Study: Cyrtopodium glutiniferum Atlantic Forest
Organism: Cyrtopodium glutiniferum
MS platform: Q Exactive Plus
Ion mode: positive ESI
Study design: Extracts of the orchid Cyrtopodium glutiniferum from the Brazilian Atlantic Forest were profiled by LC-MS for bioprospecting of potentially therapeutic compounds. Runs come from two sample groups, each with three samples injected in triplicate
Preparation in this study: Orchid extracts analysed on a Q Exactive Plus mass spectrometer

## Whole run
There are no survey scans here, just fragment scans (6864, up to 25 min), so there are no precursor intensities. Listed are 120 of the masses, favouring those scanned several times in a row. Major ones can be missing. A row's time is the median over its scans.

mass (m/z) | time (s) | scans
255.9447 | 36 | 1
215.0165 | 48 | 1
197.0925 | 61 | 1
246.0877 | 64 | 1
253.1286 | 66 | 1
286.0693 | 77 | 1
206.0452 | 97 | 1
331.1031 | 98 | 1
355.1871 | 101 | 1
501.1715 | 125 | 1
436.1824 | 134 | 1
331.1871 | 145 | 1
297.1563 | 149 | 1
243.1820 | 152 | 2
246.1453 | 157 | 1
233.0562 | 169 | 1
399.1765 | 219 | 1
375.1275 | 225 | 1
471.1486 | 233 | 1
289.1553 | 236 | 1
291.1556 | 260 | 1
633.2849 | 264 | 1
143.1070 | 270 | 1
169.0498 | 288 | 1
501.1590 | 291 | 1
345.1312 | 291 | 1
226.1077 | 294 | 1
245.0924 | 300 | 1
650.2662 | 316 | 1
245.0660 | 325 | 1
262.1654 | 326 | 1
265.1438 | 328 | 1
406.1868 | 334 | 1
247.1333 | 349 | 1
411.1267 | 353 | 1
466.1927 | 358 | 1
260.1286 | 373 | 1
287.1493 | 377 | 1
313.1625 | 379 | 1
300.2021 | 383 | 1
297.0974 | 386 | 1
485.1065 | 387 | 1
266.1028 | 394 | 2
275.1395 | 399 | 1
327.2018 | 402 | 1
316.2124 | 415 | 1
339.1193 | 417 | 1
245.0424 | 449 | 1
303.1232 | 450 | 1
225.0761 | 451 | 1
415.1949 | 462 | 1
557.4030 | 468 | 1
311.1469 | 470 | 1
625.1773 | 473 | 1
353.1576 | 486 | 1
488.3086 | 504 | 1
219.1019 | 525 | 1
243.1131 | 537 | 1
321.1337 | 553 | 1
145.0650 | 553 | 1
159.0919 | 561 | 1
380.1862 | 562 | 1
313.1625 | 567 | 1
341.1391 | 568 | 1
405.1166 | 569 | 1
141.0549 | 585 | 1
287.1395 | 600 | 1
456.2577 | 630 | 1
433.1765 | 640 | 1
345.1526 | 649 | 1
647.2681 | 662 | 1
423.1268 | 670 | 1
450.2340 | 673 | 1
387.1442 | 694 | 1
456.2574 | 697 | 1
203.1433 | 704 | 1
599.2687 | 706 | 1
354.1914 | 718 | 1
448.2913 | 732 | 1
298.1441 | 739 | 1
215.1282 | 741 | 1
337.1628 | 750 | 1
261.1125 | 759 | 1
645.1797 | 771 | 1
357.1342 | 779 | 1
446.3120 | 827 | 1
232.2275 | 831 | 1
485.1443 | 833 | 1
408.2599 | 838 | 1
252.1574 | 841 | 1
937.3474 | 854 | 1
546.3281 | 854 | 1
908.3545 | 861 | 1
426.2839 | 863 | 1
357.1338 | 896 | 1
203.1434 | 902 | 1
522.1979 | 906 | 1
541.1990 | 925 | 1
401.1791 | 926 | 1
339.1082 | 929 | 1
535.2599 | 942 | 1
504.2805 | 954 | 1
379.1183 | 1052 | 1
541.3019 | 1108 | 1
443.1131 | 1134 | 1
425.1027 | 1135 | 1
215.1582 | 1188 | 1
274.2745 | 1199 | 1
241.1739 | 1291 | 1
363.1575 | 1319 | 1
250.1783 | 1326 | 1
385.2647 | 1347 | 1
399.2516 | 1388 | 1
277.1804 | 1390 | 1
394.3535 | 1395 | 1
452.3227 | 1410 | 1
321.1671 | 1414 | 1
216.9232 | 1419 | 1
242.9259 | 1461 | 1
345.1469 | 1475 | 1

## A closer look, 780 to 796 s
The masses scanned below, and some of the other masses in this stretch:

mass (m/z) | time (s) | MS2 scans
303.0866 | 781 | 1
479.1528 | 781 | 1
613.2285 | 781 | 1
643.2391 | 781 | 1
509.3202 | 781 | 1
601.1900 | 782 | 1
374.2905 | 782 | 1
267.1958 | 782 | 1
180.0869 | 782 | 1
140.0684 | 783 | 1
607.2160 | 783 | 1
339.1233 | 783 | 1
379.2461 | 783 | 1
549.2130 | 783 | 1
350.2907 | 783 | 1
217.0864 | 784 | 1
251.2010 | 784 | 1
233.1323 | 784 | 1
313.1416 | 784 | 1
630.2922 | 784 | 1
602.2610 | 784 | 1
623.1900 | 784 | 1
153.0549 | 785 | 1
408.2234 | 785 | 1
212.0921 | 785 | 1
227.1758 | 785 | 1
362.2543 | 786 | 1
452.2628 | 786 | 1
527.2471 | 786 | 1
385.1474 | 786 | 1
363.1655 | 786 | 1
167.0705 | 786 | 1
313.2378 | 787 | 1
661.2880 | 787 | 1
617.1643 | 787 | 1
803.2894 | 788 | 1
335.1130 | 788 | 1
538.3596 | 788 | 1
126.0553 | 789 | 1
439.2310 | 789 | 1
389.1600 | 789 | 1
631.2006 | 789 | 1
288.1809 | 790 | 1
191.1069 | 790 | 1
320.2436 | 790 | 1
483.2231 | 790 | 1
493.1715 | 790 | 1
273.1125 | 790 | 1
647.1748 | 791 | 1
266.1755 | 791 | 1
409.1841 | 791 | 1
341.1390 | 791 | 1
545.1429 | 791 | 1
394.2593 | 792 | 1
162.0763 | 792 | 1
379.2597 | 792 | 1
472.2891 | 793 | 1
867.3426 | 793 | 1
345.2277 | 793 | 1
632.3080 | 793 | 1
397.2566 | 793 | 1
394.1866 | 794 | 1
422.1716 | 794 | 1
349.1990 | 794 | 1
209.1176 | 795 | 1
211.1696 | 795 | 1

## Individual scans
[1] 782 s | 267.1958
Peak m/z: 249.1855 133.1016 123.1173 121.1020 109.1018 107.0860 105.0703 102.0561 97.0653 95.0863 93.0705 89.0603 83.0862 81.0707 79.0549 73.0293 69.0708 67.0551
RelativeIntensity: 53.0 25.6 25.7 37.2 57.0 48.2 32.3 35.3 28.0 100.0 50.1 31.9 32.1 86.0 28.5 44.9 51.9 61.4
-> Likely formula C16H26O3 ([M+H]+, ion C16H27O3+).
Fragment ions: 249.1855 = C16H25O2+ (H2O lost); 133.1016 = C10H13+; 123.1173 = C9H15+; 121.1020 = C9H13+; 109.1018 = C8H13+; 107.0860 = C8H11+; 105.0703 = C8H9+; 97.0653 = C6H9O+; 95.0863 = C7H11+; 93.0705 = C7H9+; 83.0862 = C6H11+; 81.0707 = C6H9+; 79.0549 = C6H7+; 73.0293 = C3H5O2+; 69.0708 = C5H9+; 67.0551 = C5H7+

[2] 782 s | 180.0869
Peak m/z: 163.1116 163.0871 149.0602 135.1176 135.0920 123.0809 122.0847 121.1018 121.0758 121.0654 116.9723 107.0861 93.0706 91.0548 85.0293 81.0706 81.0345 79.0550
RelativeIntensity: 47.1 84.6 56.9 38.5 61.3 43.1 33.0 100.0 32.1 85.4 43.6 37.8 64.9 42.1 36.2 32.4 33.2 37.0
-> Best ion formula, uncertain: C6H14NO5+. This ion alone may not settle the call. Some main peaks are unassigned, so the spectrum may be mixed.

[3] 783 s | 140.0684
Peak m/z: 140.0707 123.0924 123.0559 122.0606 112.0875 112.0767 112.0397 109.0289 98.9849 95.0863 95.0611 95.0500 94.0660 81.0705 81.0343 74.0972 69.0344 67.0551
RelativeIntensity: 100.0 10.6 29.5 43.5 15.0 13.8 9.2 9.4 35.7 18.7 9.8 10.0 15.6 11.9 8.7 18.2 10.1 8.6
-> Small ions: 95.0611 C5H7N2+. Formula: undetermined. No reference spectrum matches.

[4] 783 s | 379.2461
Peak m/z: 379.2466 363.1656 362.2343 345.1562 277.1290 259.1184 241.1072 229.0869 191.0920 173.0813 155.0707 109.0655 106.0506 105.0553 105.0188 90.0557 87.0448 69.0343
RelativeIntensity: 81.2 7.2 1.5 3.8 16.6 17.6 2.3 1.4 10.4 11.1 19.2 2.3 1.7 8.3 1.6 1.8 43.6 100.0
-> Small ions: 155.0707 C8H11O3+, 105.0553 C4H9O3+, 87.0448 C4H7O2+. Formula: undetermined. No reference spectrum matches.

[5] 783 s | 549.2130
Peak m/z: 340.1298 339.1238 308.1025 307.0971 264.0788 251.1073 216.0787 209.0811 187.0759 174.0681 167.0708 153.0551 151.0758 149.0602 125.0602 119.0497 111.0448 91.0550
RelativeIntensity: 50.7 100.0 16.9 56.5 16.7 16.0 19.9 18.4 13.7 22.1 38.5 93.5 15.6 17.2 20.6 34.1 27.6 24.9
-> Best ion formula, uncertain: C31H33O9+.
Fragment ions: 339.1238 = C20H19O5+; 307.0971 = C19H15O4+; 264.0788 = C17H12O3+•; 251.1073 = C17H15O2+; 216.0787 = C13H12O3+•; 209.0811 = C11H13O4+; 187.0759 = C12H11O2+; 174.0681 = C11H10O2+•; 167.0708 = C9H11O3+; 153.0551 = C8H9O3+; 151.0758 = C9H11O2+; 149.0602 = C9H9O2+; 125.0602 = C7H9O2+; 119.0497 = C8H7O+; 111.0448 = C6H7O2+; 91.0550 = C7H7+

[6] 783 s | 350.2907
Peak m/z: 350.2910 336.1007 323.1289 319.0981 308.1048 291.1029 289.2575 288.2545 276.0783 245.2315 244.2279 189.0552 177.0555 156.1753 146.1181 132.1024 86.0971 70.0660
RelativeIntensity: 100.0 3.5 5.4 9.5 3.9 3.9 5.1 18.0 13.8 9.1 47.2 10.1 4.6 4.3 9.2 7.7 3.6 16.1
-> Likely formula C18H39NO5 ([M+H]+, ion C18H40NO5+).
Possible structures for C18H39NO5 [M+H]+ (probability): CCCCCCCCN(CCOCCO)CCOCCOCCO (in silico): 13%; other: 87%
Fragment ions: 350.2910 = C18H40NO5+ precursor; 288.2545 = C16H34NO3+ (C2H6O2 lost); 244.2279 = C14H30NO2+; 156.1753 = C10H22N+; 146.1181 = C7H16NO2+; 132.1024 = C6H14NO2+; 86.0971 = C5H12N+; 70.0660 = C4H8N+

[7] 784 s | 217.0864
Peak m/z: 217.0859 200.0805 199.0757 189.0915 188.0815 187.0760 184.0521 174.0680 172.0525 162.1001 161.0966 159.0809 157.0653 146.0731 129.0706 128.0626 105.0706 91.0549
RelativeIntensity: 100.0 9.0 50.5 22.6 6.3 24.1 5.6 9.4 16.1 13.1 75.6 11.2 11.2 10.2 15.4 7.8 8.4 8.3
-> Ion formula C13H13O3+; adduct and structure open.
Fragment ions: 217.0859 = C13H13O3+ precursor; 199.0757 = C13H11O2+ (H2O lost); 189.0915 = C12H13O2+ (CO lost); 187.0760 = C12H11O2+ (CH2O lost); 174.0680 = C11H10O2+•; 172.0525 = C11H8O2+•; 161.0966 = C11H13O+ (C2O2 lost); 159.0809 = C11H11O+ (C2H2O2 lost); 157.0653 = C11H9O+ (C2H4O2 lost); 146.0731 = C10H10O+•; 129.0706 = C10H9+ (C3H4O3 lost); 128.0626 = C10H8+•; 105.0706 = C8H9+; 91.0549 = C7H7+

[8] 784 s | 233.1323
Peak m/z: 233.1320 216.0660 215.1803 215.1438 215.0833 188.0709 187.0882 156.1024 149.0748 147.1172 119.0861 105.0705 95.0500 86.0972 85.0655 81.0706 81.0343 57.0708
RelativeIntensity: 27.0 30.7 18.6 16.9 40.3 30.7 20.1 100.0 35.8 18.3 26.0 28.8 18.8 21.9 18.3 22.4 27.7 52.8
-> Likely formula C10H20N2O2S ([M+H]+, ion C10H21N2O2S+).
Possible structures for C10H20N2O2S [M+H]+ (probability): CCC(C)C(=O)NCCC(=O)NCCS (in silico): 10%; other: 90%
Fragment ions: 233.1320 = C10H21N2O2S+ precursor; 156.1024 = C8H14NO2+ (C2H7NS lost); 149.0748 = C5H13N2OS+ (C5H8O lost); 119.0861 = C9H11+; 105.0705 = C8H9+; 95.0500 = C6H7O+; 86.0972 = C5H12N+; 85.0655 = C5H9O+; 81.0706 = C6H9+; 81.0343 = C5H5O+; 57.0708 = C4H9+

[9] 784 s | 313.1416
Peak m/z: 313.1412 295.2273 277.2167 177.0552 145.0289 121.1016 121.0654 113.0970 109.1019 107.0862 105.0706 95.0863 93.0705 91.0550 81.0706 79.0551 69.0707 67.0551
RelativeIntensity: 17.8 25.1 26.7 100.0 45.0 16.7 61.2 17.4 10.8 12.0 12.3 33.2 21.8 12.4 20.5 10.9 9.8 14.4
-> Small ions: 121.1016 C9H13+, 121.0654 C8H9O+, 113.0970 C7H13O+, 109.1019 C8H13+, 107.0862 C8H11+, 105.0706 C8H9+, 95.0863 C7H11+, 93.0705 C7H9+, 91.0550 C7H7+, 81.0706 C6H9+, 79.0551 C6H7+, 69.0707 C5H9+. Tentative formulas, best first: C12H26O7P+, score 0.30; C17H22NaO4+, score 0.09. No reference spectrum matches.

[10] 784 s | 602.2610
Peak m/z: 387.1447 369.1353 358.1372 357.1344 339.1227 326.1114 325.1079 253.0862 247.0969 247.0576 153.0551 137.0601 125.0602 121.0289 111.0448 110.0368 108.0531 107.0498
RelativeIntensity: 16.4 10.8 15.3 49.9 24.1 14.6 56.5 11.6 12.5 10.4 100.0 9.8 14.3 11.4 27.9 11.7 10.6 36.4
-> Likely formula C31H36O11 ([M+NH4]+, ion C31H40NO11+). A better scan would help confirm this.
Possible structures for C31H36O11 [M+NH4]+ (probability): buddlenol B, COc1cc(C(O)C(CO)Oc2c(OC)cc(C3Oc4c(OC)cc(C=CCO)cc4C3CO)cc2OC)ccc1O: 17%; COC1=CC2(C=C(OC)C1=O)C(CO)C(c1ccc(O)c(OC)c1)OC2C(CO)Oc1ccc(C=CCO)cc1OC: 4%; Hedyotol C, COc1cc(C(O)C(CO)Oc2c(OC)cc(C3OCC4C(c5ccc(O)c(OC)c5)OCC34)cc2OC)ccc1O: 3%; other: 76%
Fragment ions: 369.1353 = C21H21O6+; 357.1344 = C20H21O6+; 325.1079 = C19H17O5+; 247.0969 = C14H15O4+; 153.0551 = C8H9O3+; 137.0601 = C8H9O2+; 125.0602 = C7H9O2+; 121.0289 = C7H5O2+; 111.0448 = C6H7O2+; 110.0368 = C6H6O2+•; 107.0498 = C7H7O+

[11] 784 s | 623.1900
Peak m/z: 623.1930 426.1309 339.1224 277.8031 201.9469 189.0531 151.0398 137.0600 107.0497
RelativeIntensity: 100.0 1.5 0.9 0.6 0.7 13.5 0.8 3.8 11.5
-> Comes out with scan 10, and together they fit one molecule, C31H36O11, as [M+NH4]+ there and [M+K]+ here. That would make the ion C31H36KO11+.
Fragment ions: 623.1930 = C31H36KO11+ precursor; 426.1309 = C18H27KO9+•; 339.1224 = C15H24KO6+; 189.0531 = C6H14KO4+; 151.0398 = C8H7O3+; 137.0600 = C8H9O2+; 107.0497 = C7H7O+

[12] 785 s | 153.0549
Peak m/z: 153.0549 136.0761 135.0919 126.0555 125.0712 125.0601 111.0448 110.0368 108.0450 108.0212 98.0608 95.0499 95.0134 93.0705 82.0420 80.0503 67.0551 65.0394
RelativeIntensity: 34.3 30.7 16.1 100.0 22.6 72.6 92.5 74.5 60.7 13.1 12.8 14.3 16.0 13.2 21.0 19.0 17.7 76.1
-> Likely formula C8H8O3 ([M+H]+, ion C8H9O3+).
Fragment ions: 153.0549 = C8H9O3+ precursor; 125.0601 = C7H9O2+ (CO lost); 111.0448 = C6H7O2+ (C2H2O lost); 110.0368 = C6H6O2+•; 108.0212 = C6H4O2+•; 95.0499 = C6H7O+ (C2H2O2 lost); 95.0134 = C5H3O2+ (C3H6O lost); 67.0551 = C5H7+ (C3H2O3 lost); 65.0394 = C5H5+ (C3H4O3 lost)

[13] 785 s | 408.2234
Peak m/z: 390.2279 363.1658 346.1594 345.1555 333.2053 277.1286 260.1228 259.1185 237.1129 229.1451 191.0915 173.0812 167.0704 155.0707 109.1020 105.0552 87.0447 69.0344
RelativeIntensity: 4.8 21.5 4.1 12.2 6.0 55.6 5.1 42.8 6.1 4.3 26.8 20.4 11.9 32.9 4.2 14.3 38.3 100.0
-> Mass differences fit C2H7N to 363.1658. Small ions: 155.0707 C8H11O3+, 105.0552 C4H9O3+, 87.0447 C4H7O2+. Formula: undetermined. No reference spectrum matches.

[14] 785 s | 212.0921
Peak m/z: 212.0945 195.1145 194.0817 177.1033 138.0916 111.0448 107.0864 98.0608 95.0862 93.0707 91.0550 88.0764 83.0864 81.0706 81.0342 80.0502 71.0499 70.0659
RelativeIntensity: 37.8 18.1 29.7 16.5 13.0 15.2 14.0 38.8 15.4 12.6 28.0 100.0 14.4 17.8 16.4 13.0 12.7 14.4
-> Ion formula C10H14NO4+; adduct and structure open.
Fragment ions: 212.0945 = C10H14NO4+ precursor; 194.0817 = C10H12NO3+ (H2O lost); 138.0916 = C8H12NO+ (C2H2O3 lost); 111.0448 = C6H7O2+; 107.0864 = C8H11+; 98.0608 = C5H8NO+; 95.0862 = C7H11+; 93.0707 = C7H9+; 91.0550 = C7H7+; 88.0764 = C4H10NO+; 83.0864 = C6H11+; 81.0706 = C6H9+; 81.0342 = C5H5O+; 80.0502 = C5H6N+; 71.0499 = C4H7O+; 70.0659 = C4H8N+

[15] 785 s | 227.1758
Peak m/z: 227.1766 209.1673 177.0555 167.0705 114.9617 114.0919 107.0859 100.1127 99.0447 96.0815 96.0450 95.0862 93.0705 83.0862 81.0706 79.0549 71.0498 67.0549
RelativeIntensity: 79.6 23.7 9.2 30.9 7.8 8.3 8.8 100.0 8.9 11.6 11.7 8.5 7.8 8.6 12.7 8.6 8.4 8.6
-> Best ion formula, uncertain: C12H23N2O2+.
Possible structures for C12H22N2O2 [M+H]+ (probability): 1,8-diazacyclotetradeca-7,14-diene-7,14-diol, OC1=NCCCCCC(O)=NCCCCC1: 10%; other: 90%
Fragment ions: 227.1766 = C12H23N2O2+ precursor; 114.0919 = C6H12NO+; 107.0859 = C8H11+; 100.1127 = C6H14N+; 99.0447 = C5H7O2+; 96.0815 = C6H10N+; 96.0450 = C5H6NO+; 95.0862 = C7H11+; 93.0705 = C7H9+; 83.0862 = C6H11+; 81.0706 = C6H9+; 79.0549 = C6H7+; 71.0498 = C4H7O+; 67.0549 = C5H7+

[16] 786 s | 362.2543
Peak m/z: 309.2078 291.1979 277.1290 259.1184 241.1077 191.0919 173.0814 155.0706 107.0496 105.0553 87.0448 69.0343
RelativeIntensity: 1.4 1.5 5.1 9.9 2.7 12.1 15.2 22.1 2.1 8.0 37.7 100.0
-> Ion formula C18H36NO6+; adduct and structure open.
Fragment ions: 191.0919 = C8H15O5+; 173.0814 = C8H13O4+; 155.0706 = C8H11O3+; 105.0553 = C4H9O3+; 87.0448 = C4H7O2+; 69.0343 = C4H5O+

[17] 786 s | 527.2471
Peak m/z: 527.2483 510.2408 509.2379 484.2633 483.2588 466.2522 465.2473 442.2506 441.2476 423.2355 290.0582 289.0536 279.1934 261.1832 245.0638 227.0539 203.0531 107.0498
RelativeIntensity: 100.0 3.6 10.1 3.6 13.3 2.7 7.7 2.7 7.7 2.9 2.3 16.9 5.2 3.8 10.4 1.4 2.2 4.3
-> Ion formula C24H40NaO11+; adduct and structure open.
Fragment ions: 527.2483 = C24H40NaO11+ precursor; 509.2379 = C24H38NaO10+ (H2O lost); 483.2588 = C23H40NaO9+ (CO2 lost); 465.2473 = C23H38NaO8+ (CH2O3 lost); 441.2476 = C21H38NaO8+ (C3H2O3 lost); 289.0536 = C9H14NaO9+; 261.1832 = C15H26NaO2+; 245.0638 = C8H14NaO7+; 227.0539 = C8H12NaO6+; 203.0531 = C6H12NaO6+; 107.0498 = C7H7O+

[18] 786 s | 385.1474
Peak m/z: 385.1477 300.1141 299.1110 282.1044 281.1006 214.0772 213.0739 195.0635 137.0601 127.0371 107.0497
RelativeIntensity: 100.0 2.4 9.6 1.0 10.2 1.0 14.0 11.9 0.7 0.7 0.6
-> Likely CC(O)CC(=O)OC(C)CC(=O)OC(C)CC(=O)OC(C)CC(=O)O (C16H26O9, [M+Na]+). Likely class: Carboxylic acids and derivatives.
Possible structures for C16H26O9 [M+Na]+ (probability): CC(O)CC(=O)OC(C)CC(=O)OC(C)CC(=O)OC(C)CC(=O)O: 78%; other: 22%
Fragment ions: 385.1477 = C16H26NaO9+ precursor; 299.1110 = C12H20NaO7+ (C4H6O2 lost); 281.1006 = C12H18NaO6+; 213.0739 = C8H14NaO5+; 195.0635 = C8H12NaO4+; 137.0601 = C8H9O2+; 127.0371 = C4H8NaO3+; 107.0497 = C7H7O+

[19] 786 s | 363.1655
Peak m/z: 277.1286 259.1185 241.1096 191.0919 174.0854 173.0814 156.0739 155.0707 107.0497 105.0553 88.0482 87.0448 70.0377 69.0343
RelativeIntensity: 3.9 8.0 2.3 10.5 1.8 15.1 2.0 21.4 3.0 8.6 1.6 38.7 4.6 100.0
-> Elutes with scan 18, and together they fit one molecule, C16H26O9, as [M+Na]+ there and [M+H]+ here. Likely CC(O)CC(=O)OC(C)CC(=O)OC(C)CC(=O)OC(C)CC(=O)O (C16H26O9, [M+H]+). Likely class: Carboxylic acids and derivatives.
Possible structures for C16H26O9 [M+H]+ (probability): CC(O)CC(=O)OC(C)CC(=O)OC(C)CC(=O)OC(C)CC(=O)O: 72%; other: 28%
Fragment ions: 259.1185 = C12H19O6+; 191.0919 = C8H15O5+; 173.0814 = C8H13O4+; 155.0707 = C8H11O3+; 105.0553 = C4H9O3+; 87.0448 = C4H7O2+; 69.0343 = C4H5O+

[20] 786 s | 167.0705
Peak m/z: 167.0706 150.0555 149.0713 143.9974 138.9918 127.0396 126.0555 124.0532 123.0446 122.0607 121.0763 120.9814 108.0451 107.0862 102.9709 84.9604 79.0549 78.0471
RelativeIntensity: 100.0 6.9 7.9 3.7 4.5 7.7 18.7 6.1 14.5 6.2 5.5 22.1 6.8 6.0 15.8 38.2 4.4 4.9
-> Best ion formula, uncertain: C9H11O3+.

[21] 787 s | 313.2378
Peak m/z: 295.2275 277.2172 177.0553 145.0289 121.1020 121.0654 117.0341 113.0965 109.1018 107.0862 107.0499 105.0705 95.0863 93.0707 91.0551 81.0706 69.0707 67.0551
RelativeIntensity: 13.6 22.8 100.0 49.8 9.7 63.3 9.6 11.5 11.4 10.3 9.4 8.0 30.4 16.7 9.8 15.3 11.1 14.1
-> Ion formula C18H33O4+; adduct and structure open.
Fragment ions: 295.2275 = C18H31O3+ (H2O lost); 277.2172 = C18H29O2+ (2 H2O lost); 121.1020 = C9H13+; 121.0654 = C8H9O+; 117.0341 = C8H5O+; 113.0965 = C7H13O+; 109.1018 = C8H13+; 107.0862 = C8H11+; 107.0499 = C7H7O+; 105.0705 = C8H9+; 95.0863 = C7H11+; 93.0707 = C7H9+; 91.0551 = C7H7+; 81.0706 = C6H9+; 69.0707 = C5H9+; 67.0551 = C5H7+

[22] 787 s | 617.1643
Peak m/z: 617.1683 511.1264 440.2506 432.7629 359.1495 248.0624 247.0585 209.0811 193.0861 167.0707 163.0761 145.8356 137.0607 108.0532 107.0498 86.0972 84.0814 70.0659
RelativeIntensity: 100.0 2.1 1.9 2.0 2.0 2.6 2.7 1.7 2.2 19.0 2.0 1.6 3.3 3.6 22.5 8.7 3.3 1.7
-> Small ions: 137.0607 C8H9O2+, 107.0498 C7H7O+, 86.0972 C5H12N+, 84.0814 C5H10N+, 70.0659 C4H8N+. Commonly read as 86.0972 (leucine or isoleucine immonium), though other structures fit. Formula: undetermined. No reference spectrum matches.

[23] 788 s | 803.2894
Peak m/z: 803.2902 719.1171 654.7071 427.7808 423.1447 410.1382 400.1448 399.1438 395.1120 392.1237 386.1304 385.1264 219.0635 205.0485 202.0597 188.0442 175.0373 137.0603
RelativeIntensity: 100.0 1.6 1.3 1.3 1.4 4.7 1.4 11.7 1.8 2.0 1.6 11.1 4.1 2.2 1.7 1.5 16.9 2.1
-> Likely formula C41H48O15 ([M+Na]+, ion C41H48NaO15+).
Possible structures for C41H48O15 [M+Na]+ (probability): COc1cc(C(O)C(CO)Oc2ccc(C(O)C(CO)Oc3c(OC)cc(C4Oc5c(OC)cc(C=CCO)cc5C4CO)cc3OC)cc2OC)ccc1O (in silico): 21%; other: 79%
Fragment ions: 803.2902 = C41H48NaO15+ precursor; 423.1447 = C22H24NaO7+; 410.1382 = C23H22O7+•; 399.1438 = C20H24NaO7+; 395.1120 = C20H20NaO7+; 219.0635 = C10H12NaO4+; 205.0485 = C9H10NaO4+; 175.0373 = C8H8NaO3+; 137.0603 = C8H9O2+

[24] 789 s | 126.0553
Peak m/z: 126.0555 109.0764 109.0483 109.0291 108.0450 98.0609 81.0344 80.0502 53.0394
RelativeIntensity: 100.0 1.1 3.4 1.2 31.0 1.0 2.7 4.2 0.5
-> Ion formula C6H8NO2+; adduct and structure open.
Fragment ions: 126.0555 = C6H8NO2+ precursor; 108.0450 = C6H6NO+ (H2O lost); 81.0344 = C5H5O+ (CH3NO lost); 80.0502 = C5H6N+ (CH2O2 lost)

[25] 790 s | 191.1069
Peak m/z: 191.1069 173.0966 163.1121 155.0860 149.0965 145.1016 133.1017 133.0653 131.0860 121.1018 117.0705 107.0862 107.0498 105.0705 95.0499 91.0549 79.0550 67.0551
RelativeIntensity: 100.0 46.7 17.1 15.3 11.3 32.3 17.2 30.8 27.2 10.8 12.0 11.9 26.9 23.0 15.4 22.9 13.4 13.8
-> Ion formula C12H15O2+; adduct and structure open. May be an in-source fragment.
Fragment ions: 191.1069 = C12H15O2+ precursor; 173.0966 = C12H13O+ (H2O lost); 163.1121 = C11H15O+ (CO lost); 155.0860 = C12H11+ (2 H2O lost); 149.0965 = C10H13O+ (C2H2O lost); 145.1016 = C11H13+ (CH2O2 lost); 133.1017 = C10H13+ (C2H2O2 lost); 133.0653 = C9H9O+ (C3H6O lost); 131.0860 = C10H11+ (C2H4O2 lost); 121.1018 = C9H13+ (C3H2O2 lost); 117.0705 = C9H9+ (C3H6O2 lost); 107.0862 = C8H11+ (C4H4O2 lost); 107.0498 = C7H7O+ (C5H8O lost); 105.0705 = C8H9+ (C4H6O2 lost); 95.0499 = C6H7O+ (C6H8O lost); 91.0549 = C7H7+; 79.0550 = C6H7+; 67.0551 = C5H7+

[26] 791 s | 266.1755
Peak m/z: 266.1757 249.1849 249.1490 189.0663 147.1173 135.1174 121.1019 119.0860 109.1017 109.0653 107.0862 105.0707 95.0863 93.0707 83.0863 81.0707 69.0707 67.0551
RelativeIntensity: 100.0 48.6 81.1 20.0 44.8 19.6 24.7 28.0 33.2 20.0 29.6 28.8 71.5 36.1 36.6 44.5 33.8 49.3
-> Ion formula C15H24NO3+; adduct and structure open.
Fragment ions: 266.1757 = C15H24NO3+ precursor; 249.1490 = C15H21O3+ (NH3 lost); 147.1173 = C11H15+; 135.1174 = C10H15+; 121.1019 = C9H13+; 119.0860 = C9H11+; 109.1017 = C8H13+; 109.0653 = C7H9O+; 107.0862 = C8H11+; 105.0707 = C8H9+; 95.0863 = C7H11+; 93.0707 = C7H9+; 83.0863 = C6H11+; 81.0707 = C6H9+; 69.0707 = C5H9+; 67.0551 = C5H7+

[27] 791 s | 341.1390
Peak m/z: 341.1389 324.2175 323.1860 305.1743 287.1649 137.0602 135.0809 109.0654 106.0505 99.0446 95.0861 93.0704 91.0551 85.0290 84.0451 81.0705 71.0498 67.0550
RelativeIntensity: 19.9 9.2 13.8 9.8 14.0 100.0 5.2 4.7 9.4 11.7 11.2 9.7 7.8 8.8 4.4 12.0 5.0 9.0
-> Best ion formula, uncertain: C20H21O5+.
Fragment ions: 341.1389 = C20H21O5+ precursor; 137.0602 = C8H9O2+; 135.0809 = C9H11O+; 109.0654 = C7H9O+; 99.0446 = C5H7O2+; 95.0861 = C7H11+; 93.0704 = C7H9+; 91.0551 = C7H7+; 85.0290 = C4H5O2+; 81.0705 = C6H9+; 71.0498 = C4H7O+; 67.0550 = C5H7+

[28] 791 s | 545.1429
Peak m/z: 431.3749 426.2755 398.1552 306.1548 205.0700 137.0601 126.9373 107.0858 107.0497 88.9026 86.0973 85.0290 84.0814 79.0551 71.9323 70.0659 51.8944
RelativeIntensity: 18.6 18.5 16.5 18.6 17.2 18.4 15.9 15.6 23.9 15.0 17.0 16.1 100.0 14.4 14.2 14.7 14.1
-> Formula only (level 4): ion C23H21F3N8O3P+; adduct uncertain.
Fragment ions: 205.0700 = C7H8F3N4+; 107.0858 = C8H11+; 86.0973 = C5H12N+; 84.0814 = C5H10N+; 70.0659 = C4H8N+

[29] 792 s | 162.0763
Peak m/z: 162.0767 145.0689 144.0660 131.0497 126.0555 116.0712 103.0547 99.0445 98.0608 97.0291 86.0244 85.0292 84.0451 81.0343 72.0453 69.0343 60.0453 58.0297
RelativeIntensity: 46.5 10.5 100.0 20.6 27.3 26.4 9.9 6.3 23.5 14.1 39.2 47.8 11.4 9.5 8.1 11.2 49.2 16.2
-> Ion formula C6H12NO4+; adduct and structure open.
Possible structures (probability): 2-amino-3,4,5,6-tetrahydroxyhexanal, NC(C=O)C(O)C(O)C(O)CO as [M+H-H2O]+: 11%; Glucosamine, NC1C(O)OC(CO)C(O)C1O as [M+H-H2O]+: 5%; 3-amino-2,3-dideoxy-scyllo-inosose, NC1CC(=O)C(O)C(O)C1O as [M+H]+: 3%; other: 81%
Fragment ions: 162.0767 = C6H12NO4+ precursor; 144.0660 = C6H10NO3+ (H2O lost); 126.0555 = C6H8NO2+ (2 H2O lost); 116.0712 = C5H10NO2+ (CH2O2 lost); 99.0445 = C5H7O2+ (CH5NO2 lost); 98.0608 = C5H8NO+ (CH2O2 + H2O lost); 97.0291 = C5H5O2+; 86.0244 = C3H4NO2+ (C3H8O2 lost); 85.0292 = C4H5O2+ (C2H7NO2 lost); 84.0451 = C4H6NO+ (C2H6O3 lost); 81.0343 = C5H5O+; 72.0453 = C3H6NO+ (C3H6O3 lost); 69.0343 = C4H5O+ (C2H7NO3 lost); 60.0453 = C2H6NO+; 58.0297 = C2H4NO+

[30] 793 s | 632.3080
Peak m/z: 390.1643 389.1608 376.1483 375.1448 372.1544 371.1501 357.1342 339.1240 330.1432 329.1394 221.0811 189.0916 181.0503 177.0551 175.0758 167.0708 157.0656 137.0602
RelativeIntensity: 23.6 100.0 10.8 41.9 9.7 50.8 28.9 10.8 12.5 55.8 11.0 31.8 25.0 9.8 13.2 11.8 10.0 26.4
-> Formula: undetermined. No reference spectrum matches.

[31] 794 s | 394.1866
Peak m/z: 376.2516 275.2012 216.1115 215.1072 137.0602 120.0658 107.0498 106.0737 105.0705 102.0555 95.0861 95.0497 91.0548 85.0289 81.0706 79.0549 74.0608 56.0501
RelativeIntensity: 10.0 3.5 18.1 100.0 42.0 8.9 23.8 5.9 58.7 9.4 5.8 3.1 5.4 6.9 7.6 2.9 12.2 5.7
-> Likely formula C20H24O7 ([M+NH4]+, ion C20H28NO7+). Likely class: Stilbenes.
Possible structures for C20H24O7 [M+NH4]+ (probability): OCC1OC(Oc2cc(O)cc(CCc3ccccc3)c2)C(O)C(O)C1O (in silico): 14%; OCC1OC(Oc2ccc(CCc3ccccc3)c(O)c2)C(O)C(O)C1O: 3%; other: 83%
Fragment ions: 215.1072 = C14H15O2+; 137.0602 = C8H9O2+; 107.0498 = C7H7O+; 105.0705 = C8H9+; 95.0861 = C7H11+; 91.0548 = C7H7+; 85.0289 = C4H5O2+; 81.0706 = C6H9+

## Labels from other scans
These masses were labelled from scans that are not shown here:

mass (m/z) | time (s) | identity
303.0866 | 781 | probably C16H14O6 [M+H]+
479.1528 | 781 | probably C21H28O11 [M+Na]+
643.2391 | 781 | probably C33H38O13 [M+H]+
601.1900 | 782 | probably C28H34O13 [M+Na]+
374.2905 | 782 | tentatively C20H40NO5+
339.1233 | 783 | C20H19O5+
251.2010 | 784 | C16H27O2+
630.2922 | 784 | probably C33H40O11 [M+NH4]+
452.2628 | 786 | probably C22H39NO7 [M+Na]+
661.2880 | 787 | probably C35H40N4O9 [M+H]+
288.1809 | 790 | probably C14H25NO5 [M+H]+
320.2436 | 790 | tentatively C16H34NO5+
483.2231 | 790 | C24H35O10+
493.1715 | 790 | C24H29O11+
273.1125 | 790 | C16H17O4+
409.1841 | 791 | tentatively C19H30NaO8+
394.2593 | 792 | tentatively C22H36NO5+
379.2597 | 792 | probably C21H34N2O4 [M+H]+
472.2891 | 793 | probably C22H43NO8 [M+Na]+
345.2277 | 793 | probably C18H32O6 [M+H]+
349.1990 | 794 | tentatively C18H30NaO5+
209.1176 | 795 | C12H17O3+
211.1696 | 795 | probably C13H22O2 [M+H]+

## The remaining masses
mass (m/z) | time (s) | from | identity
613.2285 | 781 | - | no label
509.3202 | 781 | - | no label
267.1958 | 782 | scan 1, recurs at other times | probably C16H26O3 [M+H]+ (perhaps background, or a peak's tail)
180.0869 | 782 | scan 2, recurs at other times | tentatively C6H14NO5+ (the spectrum may be mixed) (perhaps background, or a peak's tail)
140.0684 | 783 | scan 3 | no label
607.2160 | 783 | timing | probably [M+Na]+ of the molecule that gives 602.2610 (C31H36O11)
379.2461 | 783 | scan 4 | no label
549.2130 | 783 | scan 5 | tentatively C31H33O9+
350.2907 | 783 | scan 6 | probably C18H39NO5 [M+H]+
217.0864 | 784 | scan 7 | C13H13O3+
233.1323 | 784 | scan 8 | probably C10H20N2O2S [M+H]+
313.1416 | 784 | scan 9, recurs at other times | no label (perhaps background, or a peak's tail)
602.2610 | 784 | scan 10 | probably C31H36O11 [M+NH4]+
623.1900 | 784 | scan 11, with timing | probably [M+K]+ of the molecule that gives 602.2610 (C31H36O11)
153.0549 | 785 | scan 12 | probably C8H8O3 [M+H]+
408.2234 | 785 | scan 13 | no label
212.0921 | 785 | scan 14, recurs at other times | C10H14NO4+ (perhaps background, or a peak's tail)
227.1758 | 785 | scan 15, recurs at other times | tentatively C12H23N2O2+ (perhaps background, or a peak's tail)
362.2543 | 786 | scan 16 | C18H36NO6+
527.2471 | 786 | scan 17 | C24H40NaO11+
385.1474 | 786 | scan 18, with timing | probably [M+Na]+ of the molecule that gives 363.1655 (C16H26O9)
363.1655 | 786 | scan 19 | likely CC(O)CC(=O)OC(C)CC(=O)OC(C)CC(=O)OC(C)CC(=O)O, C16H26O9 [M+H]+
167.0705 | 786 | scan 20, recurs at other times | tentatively C9H11O3+ (perhaps background, or a peak's tail)
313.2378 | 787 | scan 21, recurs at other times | C18H33O4+ (perhaps background, or a peak's tail)
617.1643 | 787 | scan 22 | no label
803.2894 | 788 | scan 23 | probably C41H48O15 [M+Na]+
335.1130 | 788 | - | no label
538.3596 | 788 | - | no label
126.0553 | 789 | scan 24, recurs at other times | C6H8NO2+ (perhaps background, or a peak's tail)
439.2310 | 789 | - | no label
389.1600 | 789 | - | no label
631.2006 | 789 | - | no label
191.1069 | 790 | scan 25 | C12H15O2+
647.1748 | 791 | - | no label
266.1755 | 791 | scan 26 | C15H24NO3+
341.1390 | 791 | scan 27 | tentatively C20H21O5+
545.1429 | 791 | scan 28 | C23H21F3N8O3P+
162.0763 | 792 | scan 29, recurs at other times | C6H12NO4+ (perhaps background, or a peak's tail)
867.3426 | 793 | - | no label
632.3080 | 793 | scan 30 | no label
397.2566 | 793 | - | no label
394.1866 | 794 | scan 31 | probably C20H24O7 [M+NH4]+
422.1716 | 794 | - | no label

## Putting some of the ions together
- At 784 s, 3 masses probably come from one molecule, C31H36O11: 602.2610 [M+NH4]+, 607.2160 [M+Na]+ and 623.1900 [M+K]+.
- At 786 s, 2 masses probably come from one molecule, likely CC(O)CC(=O)OC(C)CC(=O)OC(C)CC(=O)OC(C)CC(=O)O (C16H26O9): 363.1655 [M+H]+ and 385.1474 [M+Na]+.